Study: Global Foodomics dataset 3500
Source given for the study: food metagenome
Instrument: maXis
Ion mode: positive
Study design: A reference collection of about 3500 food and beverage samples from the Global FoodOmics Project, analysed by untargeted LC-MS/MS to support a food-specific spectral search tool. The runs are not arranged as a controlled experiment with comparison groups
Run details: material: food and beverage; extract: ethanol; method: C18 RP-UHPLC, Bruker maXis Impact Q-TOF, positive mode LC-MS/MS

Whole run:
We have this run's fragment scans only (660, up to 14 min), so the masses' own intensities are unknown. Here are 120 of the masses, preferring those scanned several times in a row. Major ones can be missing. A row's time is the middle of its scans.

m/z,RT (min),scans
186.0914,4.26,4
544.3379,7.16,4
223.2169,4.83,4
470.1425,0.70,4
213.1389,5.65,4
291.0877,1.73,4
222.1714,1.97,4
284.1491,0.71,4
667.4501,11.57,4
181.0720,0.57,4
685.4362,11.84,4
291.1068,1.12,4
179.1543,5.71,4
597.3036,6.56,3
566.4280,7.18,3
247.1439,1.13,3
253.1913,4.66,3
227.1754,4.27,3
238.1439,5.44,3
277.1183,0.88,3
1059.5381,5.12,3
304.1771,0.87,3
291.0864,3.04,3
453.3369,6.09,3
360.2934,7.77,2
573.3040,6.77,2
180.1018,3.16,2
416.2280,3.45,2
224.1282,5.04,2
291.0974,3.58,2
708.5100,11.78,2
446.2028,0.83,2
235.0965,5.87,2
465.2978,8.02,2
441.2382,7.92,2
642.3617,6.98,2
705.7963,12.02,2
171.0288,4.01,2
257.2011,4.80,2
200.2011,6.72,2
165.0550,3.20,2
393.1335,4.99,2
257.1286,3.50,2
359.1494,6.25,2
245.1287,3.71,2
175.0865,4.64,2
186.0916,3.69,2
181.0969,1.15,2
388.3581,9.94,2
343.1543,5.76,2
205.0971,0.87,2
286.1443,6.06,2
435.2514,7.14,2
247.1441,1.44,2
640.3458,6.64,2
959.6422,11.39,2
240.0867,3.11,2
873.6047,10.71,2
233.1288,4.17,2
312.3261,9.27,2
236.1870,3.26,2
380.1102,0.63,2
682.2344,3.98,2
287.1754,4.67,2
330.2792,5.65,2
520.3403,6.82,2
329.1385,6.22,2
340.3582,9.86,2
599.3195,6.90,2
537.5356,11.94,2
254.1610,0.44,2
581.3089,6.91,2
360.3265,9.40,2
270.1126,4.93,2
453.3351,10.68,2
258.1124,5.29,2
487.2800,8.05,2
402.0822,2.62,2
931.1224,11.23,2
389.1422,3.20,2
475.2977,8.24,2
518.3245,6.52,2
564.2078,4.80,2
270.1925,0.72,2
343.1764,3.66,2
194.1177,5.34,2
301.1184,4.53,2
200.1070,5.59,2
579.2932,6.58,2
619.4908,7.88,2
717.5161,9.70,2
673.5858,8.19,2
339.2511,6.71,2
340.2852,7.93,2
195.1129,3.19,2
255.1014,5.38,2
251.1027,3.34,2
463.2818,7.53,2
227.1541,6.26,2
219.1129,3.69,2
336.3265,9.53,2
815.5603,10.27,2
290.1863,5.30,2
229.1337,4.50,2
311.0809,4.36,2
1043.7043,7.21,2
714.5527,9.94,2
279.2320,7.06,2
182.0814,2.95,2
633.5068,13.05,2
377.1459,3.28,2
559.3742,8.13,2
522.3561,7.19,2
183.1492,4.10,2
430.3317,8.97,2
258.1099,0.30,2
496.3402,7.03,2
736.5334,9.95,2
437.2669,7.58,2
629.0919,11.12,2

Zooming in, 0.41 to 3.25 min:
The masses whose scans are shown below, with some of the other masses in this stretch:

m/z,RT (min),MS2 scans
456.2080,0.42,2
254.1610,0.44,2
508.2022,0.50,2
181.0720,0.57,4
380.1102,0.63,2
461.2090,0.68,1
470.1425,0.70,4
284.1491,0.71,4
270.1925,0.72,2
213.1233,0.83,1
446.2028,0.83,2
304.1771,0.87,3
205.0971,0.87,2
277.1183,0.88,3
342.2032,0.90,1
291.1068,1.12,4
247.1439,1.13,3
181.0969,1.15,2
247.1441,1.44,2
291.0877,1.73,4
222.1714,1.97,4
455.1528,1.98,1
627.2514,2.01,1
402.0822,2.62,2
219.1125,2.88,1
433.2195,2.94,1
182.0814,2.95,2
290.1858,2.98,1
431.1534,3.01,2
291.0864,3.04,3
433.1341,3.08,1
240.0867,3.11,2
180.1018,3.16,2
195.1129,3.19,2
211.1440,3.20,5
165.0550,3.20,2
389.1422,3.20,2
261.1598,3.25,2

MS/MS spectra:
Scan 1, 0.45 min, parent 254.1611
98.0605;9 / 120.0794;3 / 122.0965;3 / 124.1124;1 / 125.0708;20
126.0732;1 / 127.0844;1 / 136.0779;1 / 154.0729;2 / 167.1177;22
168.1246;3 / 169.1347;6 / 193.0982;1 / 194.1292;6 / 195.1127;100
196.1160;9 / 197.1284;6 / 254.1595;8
[M+H]+ of C11H19N5O2; a weak lead is Verpacamide A, NC(N)=NCCCC1NC(=O)C2CCCN2C1=O or something close to it. Estimated probability 0.68. Class: Carboxylic acids and derivatives.
Annotated peaks: 254.1595 C11H20N5O2+ (precursor); 197.1284 C10H17N2O2+ loss of CH3N3; 195.1127 C10H15N2O2+ loss of CH5N3; 194.1292 C10H16N3O+ loss of CH4N2O; 169.1347 C9H17N2O+ loss of C2H3N3O; 167.1177 C9H15N2O+ loss of C2H5N3O; 125.0708 C6H9N2O+; 98.0605 C5H8NO+

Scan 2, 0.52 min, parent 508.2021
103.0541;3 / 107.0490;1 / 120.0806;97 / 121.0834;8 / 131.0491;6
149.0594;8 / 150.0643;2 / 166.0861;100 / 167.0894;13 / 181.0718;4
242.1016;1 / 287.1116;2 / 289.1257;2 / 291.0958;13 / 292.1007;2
Ion formula probably C21H34NO13+. Another ion of the same compound would help confirm this. Estimated probability 0.60.
Annotated peaks: 291.0958 C11H17NO8+•; 181.0718 C6H13O6+; 166.0861 C9H12NO2+; 149.0594 C9H9O2+; 131.0491 C9H7O+; 120.0806 C8H10N+

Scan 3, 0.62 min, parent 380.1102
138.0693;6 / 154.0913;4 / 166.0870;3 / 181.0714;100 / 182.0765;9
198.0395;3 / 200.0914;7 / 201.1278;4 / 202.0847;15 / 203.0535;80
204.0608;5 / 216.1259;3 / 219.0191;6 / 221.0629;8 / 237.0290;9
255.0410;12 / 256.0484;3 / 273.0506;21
Ion formula probably C16H23KNO7+. Another ion of the same compound would help confirm this. Estimated probability 0.53.
Annotated peaks: 202.0847 C7H17KNO3+; 201.1278 C14H17O+; 200.0914 C9H14NO4+; 181.0714 C6H13O6+

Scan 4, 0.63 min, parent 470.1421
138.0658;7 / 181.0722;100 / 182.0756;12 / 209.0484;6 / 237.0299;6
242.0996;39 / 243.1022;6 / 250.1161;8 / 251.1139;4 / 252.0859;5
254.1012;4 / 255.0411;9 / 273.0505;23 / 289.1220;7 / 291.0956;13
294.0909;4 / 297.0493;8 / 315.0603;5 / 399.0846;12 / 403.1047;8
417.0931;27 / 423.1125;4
By mass alone: 138.0658 C6H8N3O+. Formula candidates: C20H28N3O6S2+, score 0.10.

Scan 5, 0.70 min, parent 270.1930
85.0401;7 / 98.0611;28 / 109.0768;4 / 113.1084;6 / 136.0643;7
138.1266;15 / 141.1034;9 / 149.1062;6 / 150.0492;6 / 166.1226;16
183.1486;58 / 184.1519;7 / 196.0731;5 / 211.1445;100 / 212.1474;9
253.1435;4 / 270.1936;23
[M+H]+ of C12H23N5O2; a weak lead is cyclo(L-Leu-Arg), CC(C)CC1NC(=O)C(CCCNC(=N)N)NC1=O or something close to it. Estimated probability 0.55. Class: Carboxylic acids and derivatives. This scan alone may not settle the call.
Annotated peaks: 270.1936 C12H24N5O2+ (precursor); 211.1445 C11H19N2O2+ loss of CH5N3; 183.1486 C10H19N2O+ loss of C2H5N3O; 166.1226 C10H16NO+; 141.1034 C7H13N2O+; 113.1084 C6H13N2+; 109.0768 C6H9N2+; 98.0611 C5H8NO+; 85.0401 C3H5N2O+

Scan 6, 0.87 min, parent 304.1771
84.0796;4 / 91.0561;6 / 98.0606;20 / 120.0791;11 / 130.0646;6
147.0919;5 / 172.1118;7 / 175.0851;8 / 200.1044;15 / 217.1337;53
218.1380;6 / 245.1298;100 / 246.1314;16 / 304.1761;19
Likely N=C(N)NCCCC1NC(=O)C(Cc2ccccc2)NC1=O or a close isomer (C15H21N5O2, [M+H]+). Estimated probability 0.74. Class: Carboxylic acids and derivatives.
Annotated peaks: 304.1761 C15H22N5O2+ (precursor); 245.1298 C14H17N2O2+ loss of CH5N3; 217.1337 C13H17N2O+ loss of C2H5N3O; 172.1118 C12H14N+; 147.0919 C9H11N2+; 130.0646 C9H8N+; 98.0606 C5H8NO+

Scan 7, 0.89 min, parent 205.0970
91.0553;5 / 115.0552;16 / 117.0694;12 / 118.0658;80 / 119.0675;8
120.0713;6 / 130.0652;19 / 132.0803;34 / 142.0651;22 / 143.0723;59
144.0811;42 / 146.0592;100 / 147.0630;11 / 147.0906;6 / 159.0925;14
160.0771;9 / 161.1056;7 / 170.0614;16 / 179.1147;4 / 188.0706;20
Composition C11H13N2O2+; not identified further. This scan alone may not settle the call. Estimated probability 0.90.
Annotated peaks: 188.0706 C11H10NO2+ loss of NH3; 159.0925 C10H11N2+ loss of CH2O2; 144.0811 C10H10N+ loss of CH3NO2; 143.0723 C10H9N+•; 142.0651 C10H8N+ loss of CH5NO2; 132.0803 C9H10N+ loss of C2H3NO2; 130.0652 C9H8N+ loss of C2H5NO2; 118.0658 C8H8N+ loss of C3H5NO2; 117.0694 C9H9+ loss of C2H4N2O2; 115.0552 C9H7+ loss of C2H6N2O2; 91.0553 C7H7+
Possible structures for C11H12N2O2 [M+H]+ (probability): Tryptophan, NC(Cc1c[nH]c2ccccc12)C(=O)O (19%); other (81%)

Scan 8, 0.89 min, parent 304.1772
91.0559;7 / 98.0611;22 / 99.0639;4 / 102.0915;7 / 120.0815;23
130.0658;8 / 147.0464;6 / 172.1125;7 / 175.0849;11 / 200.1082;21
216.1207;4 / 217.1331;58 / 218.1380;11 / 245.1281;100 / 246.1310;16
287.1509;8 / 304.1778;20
Likely N=C(N)NCCCC1NC(=O)C(Cc2ccccc2)NC1=O or a close isomer (C15H21N5O2, [M+H]+). Estimated probability 0.74. Class: Carboxylic acids and derivatives.
Annotated peaks: 304.1778 C15H22N5O2+ (precursor); 287.1509 C15H19N4O2+ loss of NH3; 245.1281 C14H17N2O2+ loss of CH5N3; 217.1331 C13H17N2O+ loss of C2H5N3O; 200.1082 C13H14NO+; 175.0849 C8H9N5+•; 172.1125 C12H14N+; 130.0658 C9H8N+; 120.0815 C8H10N+; 102.0915 C5H12NO+; 98.0611 C5H8NO+

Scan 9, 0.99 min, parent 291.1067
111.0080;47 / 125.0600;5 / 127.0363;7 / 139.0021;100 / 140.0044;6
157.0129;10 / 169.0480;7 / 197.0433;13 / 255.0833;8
Ion formula probably C12H19O8+. This scan alone may not settle the call. Estimated probability 0.54.
Annotated peaks: 157.0129 C6H5O5+; 125.0600 C7H9O2+; 111.0080 C5H3O3+

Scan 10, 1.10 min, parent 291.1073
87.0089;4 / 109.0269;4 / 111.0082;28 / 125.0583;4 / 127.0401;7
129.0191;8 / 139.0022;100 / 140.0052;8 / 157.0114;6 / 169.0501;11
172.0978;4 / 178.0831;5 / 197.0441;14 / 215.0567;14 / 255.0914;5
Composition C12H19O8+; not identified further. Estimated probability 0.95. Class: Organooxygen compounds. This scan alone may not settle the call.
Annotated peaks: 197.0441 C9H9O5+; 169.0501 C8H9O4+; 129.0191 C5H5O4+; 111.0082 C5H3O3+
Possible structures for C12H20O9 [M+H-H2O]+ (probability): CC(C)OC1OC(COC(=O)CC(=O)O)C(O)C(O)C1O (in silico) (16%); other (84%)

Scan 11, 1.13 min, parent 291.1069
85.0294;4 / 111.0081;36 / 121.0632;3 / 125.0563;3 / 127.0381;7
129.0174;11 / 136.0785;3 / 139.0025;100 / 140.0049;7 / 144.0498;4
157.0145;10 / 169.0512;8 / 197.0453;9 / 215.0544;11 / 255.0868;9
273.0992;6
Ion formula probably C12H19O8+. This scan alone may not settle the call. Estimated probability 0.82.
Annotated peaks: 255.0868 C12H15O6+ loss of 2 H2O; 215.0544 C9H11O6+ loss of C3H8O2; 197.0453 C9H9O5+; 111.0081 C5H3O3+
Possible structures for C12H20O9 [M+H-H2O]+ (probability): CC(C)OC1OC(COC(=O)CC(=O)O)C(O)C(O)C1O (in silico) (13%); other (87%)

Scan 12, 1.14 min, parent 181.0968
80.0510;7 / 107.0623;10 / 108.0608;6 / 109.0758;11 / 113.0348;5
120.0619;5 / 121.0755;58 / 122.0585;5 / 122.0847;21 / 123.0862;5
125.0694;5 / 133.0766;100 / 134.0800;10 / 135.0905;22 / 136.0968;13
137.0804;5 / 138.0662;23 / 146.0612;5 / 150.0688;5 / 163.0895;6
Ion formula probably C9H13N2O2+. Another ion of the same compound would help confirm this. Estimated probability 0.54.
Annotated peaks: 146.0612 C9H8NO+ loss of H2O + NH3; 133.0766 C8H9N2+ loss of CH4O2; 122.0847 C7H10N2+•; 121.0755 C7H9N2+ loss of C2H4O2; 113.0348 C4H5N2O2+ loss of C5H8; 109.0758 C6H9N2+ loss of C3H4O2

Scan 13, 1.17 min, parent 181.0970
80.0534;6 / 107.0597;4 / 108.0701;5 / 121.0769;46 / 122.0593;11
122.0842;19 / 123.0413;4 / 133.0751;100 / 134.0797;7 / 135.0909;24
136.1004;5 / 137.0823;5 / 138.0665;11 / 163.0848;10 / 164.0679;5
Ion formula probably C9H13N2O2+. Another ion of the same compound would help confirm this.

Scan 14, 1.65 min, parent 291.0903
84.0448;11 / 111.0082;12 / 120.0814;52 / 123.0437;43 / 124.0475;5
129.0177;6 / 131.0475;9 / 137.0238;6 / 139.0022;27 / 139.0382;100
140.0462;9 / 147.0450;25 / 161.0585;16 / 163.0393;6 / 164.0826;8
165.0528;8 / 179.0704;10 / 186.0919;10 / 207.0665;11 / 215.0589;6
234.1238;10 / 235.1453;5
By mass alone: 120.0814 C8H10N+, 111.0082 C5H3O3+, 84.0448 C4H6NO+. Commonly read as 120.0814 (phenylalanine immonium), though other structures fit.

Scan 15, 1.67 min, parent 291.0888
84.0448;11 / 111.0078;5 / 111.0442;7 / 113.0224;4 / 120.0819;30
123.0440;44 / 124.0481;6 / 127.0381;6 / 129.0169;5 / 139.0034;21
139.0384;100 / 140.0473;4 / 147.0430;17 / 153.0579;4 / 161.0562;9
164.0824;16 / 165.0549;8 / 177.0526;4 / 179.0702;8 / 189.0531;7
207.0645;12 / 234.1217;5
By mass alone: 123.0440 C7H7O2+, 111.0442 C6H7O2+, 84.0448 C4H6NO+.

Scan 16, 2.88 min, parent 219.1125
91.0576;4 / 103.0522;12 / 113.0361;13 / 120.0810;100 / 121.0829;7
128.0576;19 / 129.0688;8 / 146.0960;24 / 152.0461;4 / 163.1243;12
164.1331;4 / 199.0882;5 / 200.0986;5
Ion formula probably C12H15N2O2+. This spectrum alone may not be enough to confirm it. Estimated probability 0.62.
Annotated peaks: 146.0960 C10H12N+ loss of C2H3NO2; 120.0810 C8H10N+ loss of C4H5NO2
Possible structures for C12H14N2O2 [M+H]+ (probability): Cyclo(L-Phe-Ala), CC1NC(=O)C(Cc2ccccc2)NC1=O (14%); other (86%)

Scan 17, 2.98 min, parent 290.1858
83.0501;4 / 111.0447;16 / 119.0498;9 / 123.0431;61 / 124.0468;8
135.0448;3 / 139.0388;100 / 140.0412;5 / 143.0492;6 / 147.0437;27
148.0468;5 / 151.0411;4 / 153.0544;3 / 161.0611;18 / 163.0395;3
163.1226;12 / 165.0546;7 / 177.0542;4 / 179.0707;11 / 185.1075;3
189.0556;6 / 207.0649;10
By mass alone: 163.1226 C10H15N2+, 111.0447 C6H7O2+.

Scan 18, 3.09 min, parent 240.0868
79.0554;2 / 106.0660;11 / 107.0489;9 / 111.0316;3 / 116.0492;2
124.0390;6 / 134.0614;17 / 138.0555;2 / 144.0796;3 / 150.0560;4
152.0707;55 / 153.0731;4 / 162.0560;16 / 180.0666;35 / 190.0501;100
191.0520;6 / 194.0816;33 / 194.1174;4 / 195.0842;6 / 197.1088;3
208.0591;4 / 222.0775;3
Likely formula C11H13NO5 ([M+H]+, ion C11H14NO5+). Estimated probability 0.98.
Annotated peaks: 194.0816 C10H12NO3+ loss of CH2O2; 190.0501 C10H8NO3+; 180.0666 C9H10NO3+ loss of C2H4O2; 162.0560 C9H8NO2+ loss of C2H6O3; 152.0707 C8H10NO2+ loss of C3H4O3; 124.0390 C6H6NO2+; 107.0489 C7H7O+; 106.0660 C7H8N+
Possible structures for C11H13NO5 [M+H]+ (probability): monocillinol B, C=C1OC2C=C(C(=O)OC)CC(O)C2NC1=O (29%); other (71%)

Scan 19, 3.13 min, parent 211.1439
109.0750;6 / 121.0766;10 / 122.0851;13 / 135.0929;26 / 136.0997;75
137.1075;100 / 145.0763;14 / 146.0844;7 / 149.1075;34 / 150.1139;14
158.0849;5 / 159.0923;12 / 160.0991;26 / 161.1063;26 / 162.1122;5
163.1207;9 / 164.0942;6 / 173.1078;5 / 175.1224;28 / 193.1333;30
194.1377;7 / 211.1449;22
Likely formula C11H18N2O2 ([M+H]+, ion C11H19N2O2+). Estimated probability 0.99. Class: Diazines.
Annotated peaks: 211.1449 C11H19N2O2+ (precursor); 193.1333 C11H17N2O+ loss of H2O; 175.1224 C11H15N2+ loss of 2 H2O; 160.0991 C10H12N2+•; 159.0923 C10H11N2+; 149.1075 C9H13N2+ loss of C2H6O2; 145.0763 C9H9N2+; 137.1075 C8H13N2+ loss of C3H6O2; 136.0997 C8H12N2+•; 121.0766 C7H9N2+ loss of C4H10O2

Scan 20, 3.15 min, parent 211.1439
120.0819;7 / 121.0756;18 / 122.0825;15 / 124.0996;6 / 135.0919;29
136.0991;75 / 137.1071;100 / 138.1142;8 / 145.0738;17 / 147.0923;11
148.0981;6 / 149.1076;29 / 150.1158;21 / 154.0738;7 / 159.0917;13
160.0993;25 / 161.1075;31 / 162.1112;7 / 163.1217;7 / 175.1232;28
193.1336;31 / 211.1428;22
Likely formula C11H18N2O2 ([M+H]+, ion C11H19N2O2+). Estimated probability 0.99.
Annotated peaks: 211.1428 C11H19N2O2+ (precursor); 193.1336 C11H17N2O+ loss of H2O; 175.1232 C11H15N2+ loss of 2 H2O; 161.1075 C10H13N2+; 160.0993 C10H12N2+•; 159.0917 C10H11N2+; 150.1158 C9H14N2+•; 149.1076 C9H13N2+ loss of C2H6O2; 147.0923 C9H11N2+; 137.1071 C8H13N2+ loss of C3H6O2; 136.0991 C8H12N2+•; 135.0919 C8H11N2+ loss of C3H8O2; 121.0756 C7H9N2+ loss of C4H10O2

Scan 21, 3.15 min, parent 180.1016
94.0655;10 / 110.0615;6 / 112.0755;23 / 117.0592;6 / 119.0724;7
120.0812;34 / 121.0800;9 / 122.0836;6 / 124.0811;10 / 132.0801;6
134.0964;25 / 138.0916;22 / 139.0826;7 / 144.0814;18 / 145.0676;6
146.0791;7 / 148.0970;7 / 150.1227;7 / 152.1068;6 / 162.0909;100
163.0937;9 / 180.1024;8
Likely formula C10H13NO2 ([M+H]+, ion C10H14NO2+). Estimated probability 0.92.
Annotated peaks: 180.1024 C10H14NO2+ (precursor); 162.0909 C10H12NO+ loss of H2O; 152.1068 C9H14NO+ loss of CO; 144.0814 C10H10N+ loss of 2 H2O; 138.0916 C8H12NO+ loss of C2H2O; 134.0964 C9H12N+ loss of CH2O2; 132.0801 C9H10N+ loss of CH4O2; 120.0812 C8H10N+ loss of C2H4O2; 112.0755 C6H10NO+ loss of C4H4O; 94.0655 C6H8N+ loss of C4H6O2

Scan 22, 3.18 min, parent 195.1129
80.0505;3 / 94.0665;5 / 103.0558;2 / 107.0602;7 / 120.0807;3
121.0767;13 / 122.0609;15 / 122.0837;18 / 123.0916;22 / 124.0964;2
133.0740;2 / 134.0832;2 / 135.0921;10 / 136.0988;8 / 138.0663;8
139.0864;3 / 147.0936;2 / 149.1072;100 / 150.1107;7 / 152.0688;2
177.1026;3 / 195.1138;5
Likely formula C10H14N2O2 ([M+H]+, ion C10H15N2O2+). Estimated probability 0.95.
Annotated peaks: 195.1138 C10H15N2O2+ (precursor); 149.1072 C9H13N2+ loss of CH2O2; 135.0921 C8H11N2+ loss of C2H4O2; 123.0916 C7H11N2+ loss of C3H4O2; 122.0837 C7H10N2+•; 122.0609 C7H8NO+ loss of C3H7NO; 121.0767 C7H9N2+ loss of C3H6O2; 107.0602 C6H7N2+ loss of C4H8O2
Possible structures for C10H14N2O2 [M+H]+ (probability): 4-(5,6-dimethylpyrazin-2-yl)butanoic acid, Cc1ncc(CCCC(=O)O)nc1C (10%); Cc1cnc(C)c(CCCC(=O)O)n1 (in silico) (7%); Cc1cnc(CCCC(=O)O)c(C)n1 (in silico) (4%); other (79%)

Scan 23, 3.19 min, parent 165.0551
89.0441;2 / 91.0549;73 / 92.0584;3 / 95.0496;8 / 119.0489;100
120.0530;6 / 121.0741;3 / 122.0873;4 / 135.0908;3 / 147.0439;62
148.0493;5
Composition C9H9O3+; not identified further. Estimated probability 1.00. Class: Cinnamic acids and derivatives.
Annotated peaks: 147.0439 C9H7O2+ loss of H2O; 119.0489 C8H7O+ loss of CH2O2; 95.0496 C6H7O+ loss of C3H2O2; 91.0549 C7H7+ loss of C2H2O3

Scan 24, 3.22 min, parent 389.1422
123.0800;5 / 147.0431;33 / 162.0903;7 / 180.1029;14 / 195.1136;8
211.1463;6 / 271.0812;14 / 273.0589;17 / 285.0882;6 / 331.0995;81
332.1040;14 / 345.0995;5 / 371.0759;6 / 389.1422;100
Likely formula C15H26O10 ([M+Na]+, ion C15H26NaO10+). This scan alone may not settle the call. Estimated probability 0.76.
Annotated peaks: 389.1422 C15H26NaO10+ (precursor); 331.0995 C12H20NaO9+ loss of C3H6O; 273.0589 C9H14NaO8+; 271.0812 C12H15O7+; 123.0800 C8H11O+

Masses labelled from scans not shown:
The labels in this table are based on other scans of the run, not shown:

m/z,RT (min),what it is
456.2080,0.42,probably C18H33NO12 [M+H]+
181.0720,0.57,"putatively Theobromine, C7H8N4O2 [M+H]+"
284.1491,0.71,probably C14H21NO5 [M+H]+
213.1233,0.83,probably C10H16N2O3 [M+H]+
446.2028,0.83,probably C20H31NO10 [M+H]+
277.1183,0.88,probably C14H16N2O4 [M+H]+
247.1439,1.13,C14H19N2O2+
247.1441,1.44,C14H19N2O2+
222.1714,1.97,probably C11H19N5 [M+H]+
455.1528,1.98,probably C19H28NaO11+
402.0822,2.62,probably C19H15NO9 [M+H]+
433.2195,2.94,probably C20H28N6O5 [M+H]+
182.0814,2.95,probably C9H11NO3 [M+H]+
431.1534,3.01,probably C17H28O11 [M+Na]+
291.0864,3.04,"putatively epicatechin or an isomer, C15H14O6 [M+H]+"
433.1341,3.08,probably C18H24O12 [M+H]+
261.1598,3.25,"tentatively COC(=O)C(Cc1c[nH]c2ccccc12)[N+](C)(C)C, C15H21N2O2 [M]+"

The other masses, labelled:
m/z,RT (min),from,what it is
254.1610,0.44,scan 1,"tentatively Verpacamide A or an isomer, C11H19N5O2 [M+H]+"
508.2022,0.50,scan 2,tentatively C21H34NO13+
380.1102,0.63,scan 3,tentatively C16H23KNO7+
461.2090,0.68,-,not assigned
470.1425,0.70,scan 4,not assigned
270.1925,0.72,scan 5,"tentatively cyclo(L-Leu-Arg) or an isomer, C12H23N5O2 [M+H]+"
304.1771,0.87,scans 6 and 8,"likely N=C(N)NCCCC1NC(=O)C(Cc2ccccc2)NC1=O or an isomer, C15H21N5O2 [M+H]+"
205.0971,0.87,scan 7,probably C11H13N2O2+
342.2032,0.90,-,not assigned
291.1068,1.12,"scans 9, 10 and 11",tentatively C12H19O8+
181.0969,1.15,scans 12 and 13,tentatively C9H13N2O2+
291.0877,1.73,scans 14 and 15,not assigned
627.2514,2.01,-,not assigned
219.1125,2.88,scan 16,tentatively C12H15N2O2+
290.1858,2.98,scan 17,not assigned
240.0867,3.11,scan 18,probably C11H13NO5 [M+H]+
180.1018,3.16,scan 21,probably C10H13NO2 [M+H]+
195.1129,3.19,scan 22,probably C10H14N2O2 [M+H]+
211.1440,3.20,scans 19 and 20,probably C11H18N2O2 [M+H]+
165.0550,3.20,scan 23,C9H9O3+
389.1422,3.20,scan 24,probably C15H26O10 [M+Na]+